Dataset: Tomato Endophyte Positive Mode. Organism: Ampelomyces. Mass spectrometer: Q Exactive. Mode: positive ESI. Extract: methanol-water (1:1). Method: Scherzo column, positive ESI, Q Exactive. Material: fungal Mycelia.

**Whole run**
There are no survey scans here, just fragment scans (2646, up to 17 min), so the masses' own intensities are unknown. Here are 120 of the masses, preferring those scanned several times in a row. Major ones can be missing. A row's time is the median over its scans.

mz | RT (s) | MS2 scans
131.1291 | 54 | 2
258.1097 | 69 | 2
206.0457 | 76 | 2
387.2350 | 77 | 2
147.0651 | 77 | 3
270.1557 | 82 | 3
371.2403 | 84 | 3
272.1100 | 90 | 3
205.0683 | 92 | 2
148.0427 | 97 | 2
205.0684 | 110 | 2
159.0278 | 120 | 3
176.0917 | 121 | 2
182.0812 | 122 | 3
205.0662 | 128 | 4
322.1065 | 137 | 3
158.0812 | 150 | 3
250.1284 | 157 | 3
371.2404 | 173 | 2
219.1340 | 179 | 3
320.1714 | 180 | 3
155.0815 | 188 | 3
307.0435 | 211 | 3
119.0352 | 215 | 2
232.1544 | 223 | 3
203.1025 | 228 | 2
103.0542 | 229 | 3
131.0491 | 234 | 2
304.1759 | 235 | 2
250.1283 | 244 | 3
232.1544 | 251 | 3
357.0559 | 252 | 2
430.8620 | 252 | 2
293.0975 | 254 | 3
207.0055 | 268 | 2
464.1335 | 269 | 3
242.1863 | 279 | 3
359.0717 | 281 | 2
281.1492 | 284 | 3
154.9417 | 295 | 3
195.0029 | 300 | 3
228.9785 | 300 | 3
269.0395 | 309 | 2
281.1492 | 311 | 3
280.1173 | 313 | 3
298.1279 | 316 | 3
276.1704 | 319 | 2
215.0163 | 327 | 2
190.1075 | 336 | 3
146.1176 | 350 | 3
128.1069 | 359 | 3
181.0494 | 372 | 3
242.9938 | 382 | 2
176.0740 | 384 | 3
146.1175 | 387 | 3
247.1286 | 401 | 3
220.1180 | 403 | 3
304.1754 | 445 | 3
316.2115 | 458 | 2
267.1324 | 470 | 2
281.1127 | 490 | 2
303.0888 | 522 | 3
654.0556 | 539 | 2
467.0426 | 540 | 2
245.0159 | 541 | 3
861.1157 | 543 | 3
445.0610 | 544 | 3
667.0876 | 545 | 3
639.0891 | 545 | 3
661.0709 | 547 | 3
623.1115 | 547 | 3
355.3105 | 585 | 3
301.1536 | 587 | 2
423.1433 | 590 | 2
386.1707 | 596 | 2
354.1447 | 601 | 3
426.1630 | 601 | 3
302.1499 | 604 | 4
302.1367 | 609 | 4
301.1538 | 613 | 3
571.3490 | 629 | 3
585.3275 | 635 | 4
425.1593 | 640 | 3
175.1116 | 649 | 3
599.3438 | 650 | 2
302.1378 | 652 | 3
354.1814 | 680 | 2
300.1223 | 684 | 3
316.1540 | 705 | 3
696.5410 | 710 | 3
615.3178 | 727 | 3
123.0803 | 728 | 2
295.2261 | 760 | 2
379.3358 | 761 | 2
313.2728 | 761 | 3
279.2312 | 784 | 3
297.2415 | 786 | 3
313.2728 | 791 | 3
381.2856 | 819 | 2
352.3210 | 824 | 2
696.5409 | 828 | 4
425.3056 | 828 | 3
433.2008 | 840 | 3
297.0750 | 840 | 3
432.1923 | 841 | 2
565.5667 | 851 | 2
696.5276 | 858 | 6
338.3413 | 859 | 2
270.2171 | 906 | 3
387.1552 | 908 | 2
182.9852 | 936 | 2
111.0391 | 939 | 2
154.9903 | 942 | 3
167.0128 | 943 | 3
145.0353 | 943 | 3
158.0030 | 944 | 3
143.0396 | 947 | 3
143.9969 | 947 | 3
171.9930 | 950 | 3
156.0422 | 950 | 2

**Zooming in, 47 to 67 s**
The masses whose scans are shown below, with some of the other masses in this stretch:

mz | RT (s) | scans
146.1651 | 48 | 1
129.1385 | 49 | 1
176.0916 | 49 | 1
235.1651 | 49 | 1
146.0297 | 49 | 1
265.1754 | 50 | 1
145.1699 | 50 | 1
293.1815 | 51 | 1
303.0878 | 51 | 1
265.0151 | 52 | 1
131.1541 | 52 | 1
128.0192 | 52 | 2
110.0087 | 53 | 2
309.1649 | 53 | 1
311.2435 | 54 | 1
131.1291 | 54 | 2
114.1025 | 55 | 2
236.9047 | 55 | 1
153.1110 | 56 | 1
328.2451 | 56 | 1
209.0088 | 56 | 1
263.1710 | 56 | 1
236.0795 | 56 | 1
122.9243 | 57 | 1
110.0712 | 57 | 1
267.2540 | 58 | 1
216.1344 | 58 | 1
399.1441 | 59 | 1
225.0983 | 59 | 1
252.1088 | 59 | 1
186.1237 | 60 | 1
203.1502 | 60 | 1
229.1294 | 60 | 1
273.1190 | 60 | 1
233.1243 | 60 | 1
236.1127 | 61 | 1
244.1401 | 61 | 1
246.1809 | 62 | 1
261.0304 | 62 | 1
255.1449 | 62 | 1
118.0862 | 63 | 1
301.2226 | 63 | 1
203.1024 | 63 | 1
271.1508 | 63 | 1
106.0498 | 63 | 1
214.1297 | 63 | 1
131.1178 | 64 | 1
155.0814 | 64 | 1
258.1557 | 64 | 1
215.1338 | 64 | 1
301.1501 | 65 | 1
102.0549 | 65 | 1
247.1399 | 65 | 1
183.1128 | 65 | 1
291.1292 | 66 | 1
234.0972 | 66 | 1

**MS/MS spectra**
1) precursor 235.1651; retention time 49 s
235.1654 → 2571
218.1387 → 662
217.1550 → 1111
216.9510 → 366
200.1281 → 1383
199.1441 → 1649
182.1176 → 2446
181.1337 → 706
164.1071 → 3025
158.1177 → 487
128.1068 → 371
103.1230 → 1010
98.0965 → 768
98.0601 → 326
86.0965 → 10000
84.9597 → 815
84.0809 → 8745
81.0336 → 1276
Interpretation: Ion C10H23N2O4+, likely [M+H]+ of C10H22N2O4; structure open. Confidence 0.97.
Candidates for C10H22N2O4 [M+H]+, with the chance of each: 1-(5-aminopentylamino)-3,4,5-trihydroxypentan-2-one, NCCCCCNCC(=O)C(O)C(O)CO (39%); NCCCCCNCC1OC(O)C(O)C1O (in silico) (3%); something else (58%)
Annotated peaks: 235.1654 = C10H23N2O4+ precursor; 218.1387 = C10H20NO4+; 217.1550 = C10H21N2O3+; 200.1281 = C10H18NO3+; 199.1441 = C10H19N2O2+; 182.1176 = C10H16NO2+; 181.1337 = C10H17N2O+; 164.1071 = C10H14NO+; 158.1177 = C8H16NO2+; 103.1230 = C5H15N2+; 98.0965 = C6H12N+; 86.0965 = C5H12N+; 84.0809 = C5H10N+; 81.0336 = C5H5O+

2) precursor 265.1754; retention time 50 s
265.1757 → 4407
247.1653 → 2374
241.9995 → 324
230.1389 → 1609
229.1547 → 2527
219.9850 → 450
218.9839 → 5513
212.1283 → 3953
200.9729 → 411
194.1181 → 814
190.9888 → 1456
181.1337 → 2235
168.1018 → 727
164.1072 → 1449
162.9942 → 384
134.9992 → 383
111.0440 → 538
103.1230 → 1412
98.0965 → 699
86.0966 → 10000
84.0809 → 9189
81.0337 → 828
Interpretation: Ion C11H25N2O5+, likely [M+H]+ of C11H24N2O5; structure open. Confidence 1.00. Likely class: Organooxygen compounds.
Candidates for C11H24N2O5 [M+H]+, with the chance of each: NCCCCCNCC(=O)C(O)C(O)C(O)CO (in silico) (11%); NCCCCCNC(C=O)C(O)C(O)C(O)CO (in silico) (3%); something else (86%)
Annotated peaks: 265.1757 = C11H25N2O5+ precursor; 247.1653 = C11H23N2O4+; 230.1389 = C11H20NO4+; 229.1547 = C11H21N2O3+; 212.1283 = C11H18NO3+; 194.1181 = C11H16NO2+; 181.1337 = C10H17N2O+; 168.1018 = C9H14NO2+; 164.1072 = C10H14NO+; 111.0440 = C6H7O2+; 103.1230 = C5H15N2+; 98.0965 = C6H12N+; 86.0966 = C5H12N+; 84.0809 = C5H10N+; 81.0337 = C5H5O+

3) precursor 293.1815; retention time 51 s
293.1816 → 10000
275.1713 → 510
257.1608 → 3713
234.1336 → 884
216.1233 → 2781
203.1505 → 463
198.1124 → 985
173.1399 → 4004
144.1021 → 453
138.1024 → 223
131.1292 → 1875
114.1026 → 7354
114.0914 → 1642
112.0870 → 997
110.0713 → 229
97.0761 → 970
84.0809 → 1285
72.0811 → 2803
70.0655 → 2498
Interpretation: Ion C11H25N4O5+, likely [M+H]+ of C11H24N4O5; structure open. Confidence 0.98. Likely class: Organooxygen compounds.
Candidates for C11H24N4O5 [M+H]+, with the chance of each: NC(N)=NCCCCNCC(=O)C(O)C(O)C(O)CO (in silico) (10%); NC(N)=NCCCCNC(C=O)C(O)C(O)C(O)CO (in silico) (5%); NC(N)=NCCCCNCC1(O)OCC(O)C(O)C1O (in silico) (3%); something else (82%)
Annotated peaks: 293.1816 = C11H25N4O5+ precursor; 275.1713 = C11H23N4O4+; 257.1608 = C11H21N4O3+; 234.1336 = C10H20NO5+; 216.1233 = C10H18NO4+; 203.1505 = C8H19N4O2+; 198.1124 = C10H16NO3+; 173.1399 = C7H17N4O+; 144.1021 = C7H14NO2+; 131.1292 = C5H15N4+; 114.1026 = C5H12N3+; 114.0914 = C6H12NO+; 112.0870 = C5H10N3+; 97.0761 = C5H9N2+; 84.0809 = C5H10N+; 72.0811 = C4H10N+; 70.0655 = C4H8N+

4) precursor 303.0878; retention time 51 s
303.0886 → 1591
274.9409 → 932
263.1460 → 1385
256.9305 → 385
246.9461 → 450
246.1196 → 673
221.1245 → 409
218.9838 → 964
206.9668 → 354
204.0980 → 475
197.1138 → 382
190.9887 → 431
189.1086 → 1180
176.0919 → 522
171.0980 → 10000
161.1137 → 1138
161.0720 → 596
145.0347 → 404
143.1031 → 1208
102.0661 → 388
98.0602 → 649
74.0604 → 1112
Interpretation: Small ions: 98.0602 C5H8NO+, 74.0604 C3H8NO+. No formula scored well. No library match.

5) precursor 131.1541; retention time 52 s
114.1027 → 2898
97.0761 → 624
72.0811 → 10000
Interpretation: Ion C7H19N2+, likely [M+H]+ of C7H18N2; structure open. Confidence 0.98. Likely class: Organonitrogen compounds.
Candidates for C7H18N2 [M+H]+, with the chance of each: CC(C)NCC(C)(C)N (33%); N'-propylbutane-1,4-diamine, CCCNCCCCN (4%); something else (63%)
Annotated peaks: 72.0811 = C4H10N+

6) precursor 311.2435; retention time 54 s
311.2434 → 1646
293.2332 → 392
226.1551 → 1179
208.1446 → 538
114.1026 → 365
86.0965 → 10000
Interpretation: Tentative formulas, best first: C16H31N4O2+, score 0.86. The first would be C16H30N4O2 as [M+H]+. If C16H31N4O2+: assigned product ions: 226.1551 C11H20N3O2+, 208.1446 C11H18N3O+, 86.0965 C5H12N+. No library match.

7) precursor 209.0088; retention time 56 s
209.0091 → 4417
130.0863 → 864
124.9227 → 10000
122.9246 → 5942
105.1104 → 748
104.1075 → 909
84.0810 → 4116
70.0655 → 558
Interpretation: No formula scored well. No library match.

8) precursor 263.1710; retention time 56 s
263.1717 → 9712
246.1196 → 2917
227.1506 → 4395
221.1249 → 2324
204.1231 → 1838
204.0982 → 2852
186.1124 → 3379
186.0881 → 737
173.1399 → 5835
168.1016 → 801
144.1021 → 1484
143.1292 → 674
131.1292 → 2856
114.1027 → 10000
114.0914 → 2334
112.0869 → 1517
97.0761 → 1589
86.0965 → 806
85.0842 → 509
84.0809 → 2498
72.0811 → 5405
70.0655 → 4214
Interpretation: Ion C10H23N4O4+, likely [M+H]+ of C10H22N4O4; structure open. Confidence 0.89.
Annotated peaks: 263.1717 = C10H23N4O4+ precursor; 227.1506 = C10H19N4O2+; 221.1249 = C7H17N4O4+; 204.1231 = C9H18NO4+; 204.0982 = C7H14N3O4+; 186.1124 = C9H16NO3+; 186.0881 = C7H12N3O3+; 173.1399 = C7H17N4O+; 168.1016 = C9H14NO2+; 144.1021 = C7H14NO2+; 143.1292 = C6H15N4+; 131.1292 = C5H15N4+; 114.1027 = C5H12N3+; 114.0914 = C6H12NO+; 112.0869 = C5H10N3+; 97.0761 = C5H9N2+; 86.0965 = C5H12N+; 84.0809 = C5H10N+; 72.0811 = C4H10N+; 70.0655 = C4H8N+

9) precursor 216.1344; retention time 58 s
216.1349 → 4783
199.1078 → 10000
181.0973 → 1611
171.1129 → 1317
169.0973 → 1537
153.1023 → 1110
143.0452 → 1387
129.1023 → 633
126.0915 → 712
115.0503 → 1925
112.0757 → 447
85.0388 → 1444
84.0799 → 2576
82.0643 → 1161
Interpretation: Composition C9H18N3O3+; not identified further. Confidence 0.99. Likely class: Carboxylic acids and derivatives.
Annotated peaks: 216.1349 = C9H18N3O3+ precursor; 199.1078 = C9H15N2O3+; 181.0973 = C9H13N2O2+; 171.1129 = C8H15N2O2+; 169.0973 = C8H13N2O2+; 153.1023 = C8H13N2O+; 143.0452 = C5H7N2O3+; 129.1023 = C6H13N2O+; 126.0915 = C7H12NO+; 115.0503 = C4H7N2O2+; 112.0757 = C6H10NO+; 85.0388 = C3H5N2O+; 84.0799 = C5H10N+; 82.0643 = C5H8N+

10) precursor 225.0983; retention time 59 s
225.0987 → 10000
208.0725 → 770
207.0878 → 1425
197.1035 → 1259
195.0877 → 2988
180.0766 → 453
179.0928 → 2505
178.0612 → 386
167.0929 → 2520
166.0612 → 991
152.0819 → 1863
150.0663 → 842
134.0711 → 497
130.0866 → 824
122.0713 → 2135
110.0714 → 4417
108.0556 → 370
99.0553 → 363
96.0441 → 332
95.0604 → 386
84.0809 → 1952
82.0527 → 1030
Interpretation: Composition C9H13N4O3+; not identified further. Confidence 1.00.
Annotated peaks: 225.0987 = C9H13N4O3+ precursor; 208.0725 = C9H10N3O3+; 207.0878 = C9H11N4O2+; 197.1035 = C8H13N4O2+; 195.0877 = C8H11N4O2+; 180.0766 = C8H10N3O2+; 179.0928 = C8H11N4O+; 178.0612 = C8H8N3O2+; 167.0929 = C7H11N4O+; 166.0612 = C7H8N3O2+; 152.0819 = C7H10N3O+; 150.0663 = C7H8N3O+; 134.0711 = C7H8N3+; 130.0866 = C6H12NO2+; 122.0713 = C6H8N3+; 110.0714 = C5H8N3+; 108.0556 = C5H6N3+; 99.0553 = C4H7N2O+; 96.0441 = C5H6NO+; 95.0604 = C5H7N2+; 84.0809 = C5H10N+

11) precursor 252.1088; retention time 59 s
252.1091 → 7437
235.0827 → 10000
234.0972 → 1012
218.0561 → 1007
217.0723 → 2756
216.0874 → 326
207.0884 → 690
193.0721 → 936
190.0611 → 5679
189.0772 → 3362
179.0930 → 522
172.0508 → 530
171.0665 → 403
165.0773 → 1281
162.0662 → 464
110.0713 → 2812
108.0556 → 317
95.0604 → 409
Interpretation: Ion C10H14N5O3+, likely [M+H]+ of C10H13N5O3; structure open. Confidence 0.82. Likely class: Carboxylic acids and derivatives.
Candidates, with the chance of each: NC(=O)CC1NC(=O)C(Cc2cnc[nH]2)NC1=O as [M+H]+ (in silico) (20%); Asparaginyl-Histidine, NC(=O)CC(N)C(=O)NC(Cc1c[nH]cn1)C(=O)O as [M+H-H2O]+ (4%); something else (76%)
Annotated peaks: 252.1091 = C10H14N5O3+ precursor; 235.0827 = C10H11N4O3+; 217.0723 = C10H9N4O2+; 207.0884 = C9H11N4O2+; 193.0721 = C8H9N4O2+; 190.0611 = C9H8N3O2+; 189.0772 = C9H9N4O+; 179.0930 = C8H11N4O+; 172.0508 = C9H6N3O+; 171.0665 = C9H7N4+; 165.0773 = C7H9N4O+; 162.0662 = C8H8N3O+; 110.0713 = C5H8N3+; 95.0604 = C5H7N2+

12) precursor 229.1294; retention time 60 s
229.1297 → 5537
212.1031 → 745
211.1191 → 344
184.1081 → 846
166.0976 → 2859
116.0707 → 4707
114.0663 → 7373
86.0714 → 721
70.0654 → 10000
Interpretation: [M+H]+, C9H16N4O3, CC1N=C(NCCCC(N)C(=O)O)NC1=O, N(delta)-(5-Methyl-4-oxo-2-imidazolin-2-yl)ornithine [level 2] Could also be Cc1[nH]c(NCCCC(N)C(=O)O)nc1O.
Annotated peaks: 229.1297 = C9H17N4O3+ precursor; 212.1031 = C9H14N3O3+; 211.1191 = C9H15N4O2+; 184.1081 = C8H14N3O2+; 166.0976 = C8H12N3O+; 116.0707 = C5H10NO2+; 114.0663 = C4H8N3O+; 86.0714 = C3H8N3+; 70.0654 = C4H8N+

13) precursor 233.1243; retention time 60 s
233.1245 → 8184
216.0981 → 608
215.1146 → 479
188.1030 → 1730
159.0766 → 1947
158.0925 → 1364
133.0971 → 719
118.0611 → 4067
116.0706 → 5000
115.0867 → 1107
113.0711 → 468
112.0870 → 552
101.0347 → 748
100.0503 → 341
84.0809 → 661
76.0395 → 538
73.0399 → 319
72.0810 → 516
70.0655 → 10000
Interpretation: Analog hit: Targinine | CN=C(N)NCCCC(N)C(=O)O | [M+H]+ | delta +43.9898 | +CO2. Likely C8H16N4O4, observed as [M+H]+. Likely change: a carboxyl group added.
Annotated peaks: 233.1245 = C8H17N4O4+ precursor; 216.0981 = C8H14N3O4+; 215.1146 = C8H15N4O3+; 188.1030 = C7H14N3O3+; 159.0766 = C6H11N2O3+; 158.0925 = C6H12N3O2+; 133.0971 = C5H13N2O2+; 118.0611 = C3H8N3O2+; 116.0706 = C5H10NO2+; 115.0867 = C5H11N2O+; 112.0870 = C5H10N3+; 101.0347 = C3H5N2O2+; 72.0810 = C4H10N+; 70.0655 = C4H8N+

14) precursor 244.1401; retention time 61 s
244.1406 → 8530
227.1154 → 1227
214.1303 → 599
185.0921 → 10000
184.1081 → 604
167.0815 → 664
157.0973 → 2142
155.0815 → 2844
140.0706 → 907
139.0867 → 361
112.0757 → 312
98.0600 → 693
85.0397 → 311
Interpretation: Ion C9H18N5O3+, likely [M+H]+ of C9H17N5O3; structure open. Confidence 0.98. Likely class: Carboxylic acids and derivatives.
Annotated peaks: 244.1406 = C9H18N5O3+ precursor; 214.1303 = C8H16N5O2+; 185.0921 = C8H13N2O3+; 184.1081 = C8H14N3O2+; 167.0815 = C8H11N2O2+; 157.0973 = C7H13N2O2+; 155.0815 = C7H11N2O2+; 140.0706 = C7H10NO2+; 98.0600 = C5H8NO+

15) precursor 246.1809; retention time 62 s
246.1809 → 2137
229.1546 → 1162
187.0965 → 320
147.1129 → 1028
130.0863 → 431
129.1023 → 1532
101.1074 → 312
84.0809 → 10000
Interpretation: Ion C11H24N3O3+, likely [M+H]+ of C11H23N3O3; structure open. Confidence 0.99.
Annotated peaks: 246.1809 = C11H24N3O3+ precursor; 229.1546 = C11H21N2O3+; 147.1129 = C6H15N2O2+; 130.0863 = C6H12NO2+; 129.1023 = C6H13N2O+; 84.0809 = C5H10N+

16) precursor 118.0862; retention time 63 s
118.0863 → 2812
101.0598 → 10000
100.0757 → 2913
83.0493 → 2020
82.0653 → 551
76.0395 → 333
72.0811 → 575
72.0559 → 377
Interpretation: Composition C5H12NO2+; not identified further. Confidence 1.00.
Annotated peaks: 118.0863 = C5H12NO2+ precursor; 101.0598 = C5H9O2+; 100.0757 = C5H10NO+; 83.0493 = C5H7O+; 82.0653 = C5H8N+; 72.0811 = C4H10N+

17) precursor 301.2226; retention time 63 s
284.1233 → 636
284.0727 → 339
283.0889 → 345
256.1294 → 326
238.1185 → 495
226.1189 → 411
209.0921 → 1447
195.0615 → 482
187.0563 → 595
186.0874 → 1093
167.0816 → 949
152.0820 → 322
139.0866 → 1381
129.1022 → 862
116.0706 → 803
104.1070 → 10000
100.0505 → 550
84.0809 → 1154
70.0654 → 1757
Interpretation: Small ions: 139.0866 C7H11N2O+, 129.1022 C6H13N2O+, 116.0706 C5H10NO2+, 104.1070 C5H14NO+, 100.0505 C3H6N3O+, 84.0809 C5H10N+, 70.0654 C4H8N+. Commonly read as 104.1070 (choline), 70.0654 (proline immonium), though other structures fit. Tentative formulas, best first: C14H29N4O3+, score 0.15. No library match.

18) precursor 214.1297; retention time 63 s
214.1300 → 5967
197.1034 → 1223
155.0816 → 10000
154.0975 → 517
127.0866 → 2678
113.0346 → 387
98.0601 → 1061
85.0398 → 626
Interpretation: Composition C8H16N5O2+; not identified further. Confidence 1.00. Likely class: Carboxylic acids and derivatives.
Annotated peaks: 214.1300 = C8H16N5O2+ precursor; 197.1034 = C8H13N4O2+; 155.0816 = C7H11N2O2+; 154.0975 = C7H12N3O+; 127.0866 = C6H11N2O+; 98.0601 = C5H8NO+; 85.0398 = C3H5N2O+

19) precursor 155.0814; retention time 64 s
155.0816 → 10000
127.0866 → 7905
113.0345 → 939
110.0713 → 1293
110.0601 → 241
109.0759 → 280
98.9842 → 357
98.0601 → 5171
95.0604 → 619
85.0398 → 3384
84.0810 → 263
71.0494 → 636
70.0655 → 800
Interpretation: Composition C7H11N2O2+; not identified further. May be an in-source fragment. Confidence 1.00.
Annotated peaks: 155.0816 = C7H11N2O2+ precursor; 127.0866 = C6H11N2O+; 113.0345 = C4H5N2O2+; 98.0601 = C5H8NO+; 95.0604 = C5H7N2+; 85.0398 = C3H5N2O+; 71.0494 = C4H7O+; 70.0655 = C4H8N+

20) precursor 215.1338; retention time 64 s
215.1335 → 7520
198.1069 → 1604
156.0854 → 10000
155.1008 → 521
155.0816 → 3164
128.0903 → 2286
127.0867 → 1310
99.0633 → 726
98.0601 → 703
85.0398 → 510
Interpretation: Composition C8H16N5O2+; not identified further. The selected precursor is its M+1 isotope peak.

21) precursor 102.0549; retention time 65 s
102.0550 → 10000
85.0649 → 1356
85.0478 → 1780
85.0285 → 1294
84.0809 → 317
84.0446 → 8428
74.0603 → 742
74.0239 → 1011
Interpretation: Composition C4H8NO2+; not identified further. Confidence 1.00.
Annotated peaks: 102.0550 = C4H8NO2+ precursor; 85.0285 = C4H5O2+; 84.0446 = C4H6NO+; 74.0603 = C3H8NO+; 74.0239 = C2H4NO2+

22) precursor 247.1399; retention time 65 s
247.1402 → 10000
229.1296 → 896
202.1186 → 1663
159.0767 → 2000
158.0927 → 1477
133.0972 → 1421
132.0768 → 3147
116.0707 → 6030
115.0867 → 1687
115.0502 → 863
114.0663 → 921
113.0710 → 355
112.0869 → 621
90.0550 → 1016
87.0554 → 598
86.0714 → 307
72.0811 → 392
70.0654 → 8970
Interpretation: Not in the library, but it fragments like Targinine (CN=C(N)NCCCC(N)C(=O)O) offset by +58.0055 = +C2H2O2. Likely C9H18N4O4, observed as [M+H]+. The formula is firmer than the structure.
Annotated peaks: 247.1402 = C9H19N4O4+ precursor; 229.1296 = C9H17N4O3+; 202.1186 = C8H16N3O3+; 158.0927 = C6H12N3O2+; 133.0972 = C5H13N2O2+; 132.0768 = C4H10N3O2+; 116.0707 = C5H10NO2+; 115.0867 = C5H11N2O+; 115.0502 = C4H7N2O2+; 112.0869 = C5H10N3+; 72.0811 = C4H10N+; 70.0654 = C4H8N+

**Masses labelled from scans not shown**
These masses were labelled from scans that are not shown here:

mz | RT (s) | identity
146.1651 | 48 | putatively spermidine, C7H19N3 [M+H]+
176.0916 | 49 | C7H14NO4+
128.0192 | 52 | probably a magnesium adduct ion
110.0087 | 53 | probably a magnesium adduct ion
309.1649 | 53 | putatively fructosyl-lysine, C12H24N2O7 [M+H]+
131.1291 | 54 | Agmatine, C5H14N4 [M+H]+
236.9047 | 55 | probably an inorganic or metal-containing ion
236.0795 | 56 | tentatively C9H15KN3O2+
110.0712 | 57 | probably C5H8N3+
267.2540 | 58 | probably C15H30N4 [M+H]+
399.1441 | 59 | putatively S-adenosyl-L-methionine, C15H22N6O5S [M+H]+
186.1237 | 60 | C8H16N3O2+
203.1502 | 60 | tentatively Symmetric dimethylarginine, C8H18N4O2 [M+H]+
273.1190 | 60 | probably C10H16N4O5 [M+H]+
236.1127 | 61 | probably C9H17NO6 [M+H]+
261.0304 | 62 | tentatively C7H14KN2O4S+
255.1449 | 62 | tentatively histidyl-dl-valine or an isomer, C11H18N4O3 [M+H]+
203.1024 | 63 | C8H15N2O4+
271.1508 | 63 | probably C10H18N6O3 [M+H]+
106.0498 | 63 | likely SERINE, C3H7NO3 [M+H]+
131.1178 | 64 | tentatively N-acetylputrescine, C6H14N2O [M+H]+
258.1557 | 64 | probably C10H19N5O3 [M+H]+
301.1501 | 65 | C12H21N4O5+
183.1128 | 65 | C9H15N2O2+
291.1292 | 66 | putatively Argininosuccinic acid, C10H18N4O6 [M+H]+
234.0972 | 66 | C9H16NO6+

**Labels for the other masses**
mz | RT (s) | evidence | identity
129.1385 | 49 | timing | probably [M+H-NH3]+ of the molecule that gives 146.1651 (putatively spermidine)
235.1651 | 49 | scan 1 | probably C10H22N2O4 [M+H]+
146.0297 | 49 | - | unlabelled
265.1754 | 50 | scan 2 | probably C11H24N2O5 [M+H]+
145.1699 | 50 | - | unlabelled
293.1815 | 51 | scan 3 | probably C11H24N4O5 [M+H]+
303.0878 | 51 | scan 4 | unlabelled
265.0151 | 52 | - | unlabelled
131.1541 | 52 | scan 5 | probably C7H18N2 [M+H]+
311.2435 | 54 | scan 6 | unlabelled
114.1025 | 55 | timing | probably [M+H-NH3]+ of the molecule that gives 131.1291 (Agmatine)
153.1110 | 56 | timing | probably [M+Na]+ of the molecule that gives 131.1291 (Agmatine)
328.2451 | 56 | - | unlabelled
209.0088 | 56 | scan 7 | unlabelled
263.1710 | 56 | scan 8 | probably C10H22N4O4 [M+H]+
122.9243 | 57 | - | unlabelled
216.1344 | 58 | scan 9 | C9H18N3O3+
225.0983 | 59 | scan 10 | C9H13N4O3+
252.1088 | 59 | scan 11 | probably C10H13N5O3 [M+H]+
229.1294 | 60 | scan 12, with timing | putatively N(delta)-(5-Methyl-4-oxo-2-imidazolin-2-yl)ornithine or an isomer, C9H16N4O3 [M+H]+, though it may just be [M+H-H2O]+ of the molecule that gives 247.1399 (C9H18N4O4)
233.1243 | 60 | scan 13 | probably C8H16N4O4 [M+H]+
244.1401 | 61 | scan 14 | probably C9H17N5O3 [M+H]+
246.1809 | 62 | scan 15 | probably C11H23N3O3 [M+H]+
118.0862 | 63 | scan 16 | C5H12NO2+
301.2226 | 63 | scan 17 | unlabelled
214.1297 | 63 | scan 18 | C8H16N5O2+
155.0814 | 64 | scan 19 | C7H11N2O2+
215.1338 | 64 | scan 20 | perhaps an isotope peak of C8H16N5O2+
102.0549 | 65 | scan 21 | C4H8NO2+
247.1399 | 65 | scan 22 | probably C9H18N4O4 [M+H]+

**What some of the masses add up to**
- At 48 s, 2 masses probably come from one molecule, putatively spermidine (C7H19N3): 146.1651 [M+H]+ and 129.1385 [M+H-NH3]+.
- At 54 s, 3 masses probably come from one molecule, Agmatine (C5H14N4): 131.1291 [M+H]+, 153.1110 [M+Na]+ and 114.1025 [M+H-NH3]+.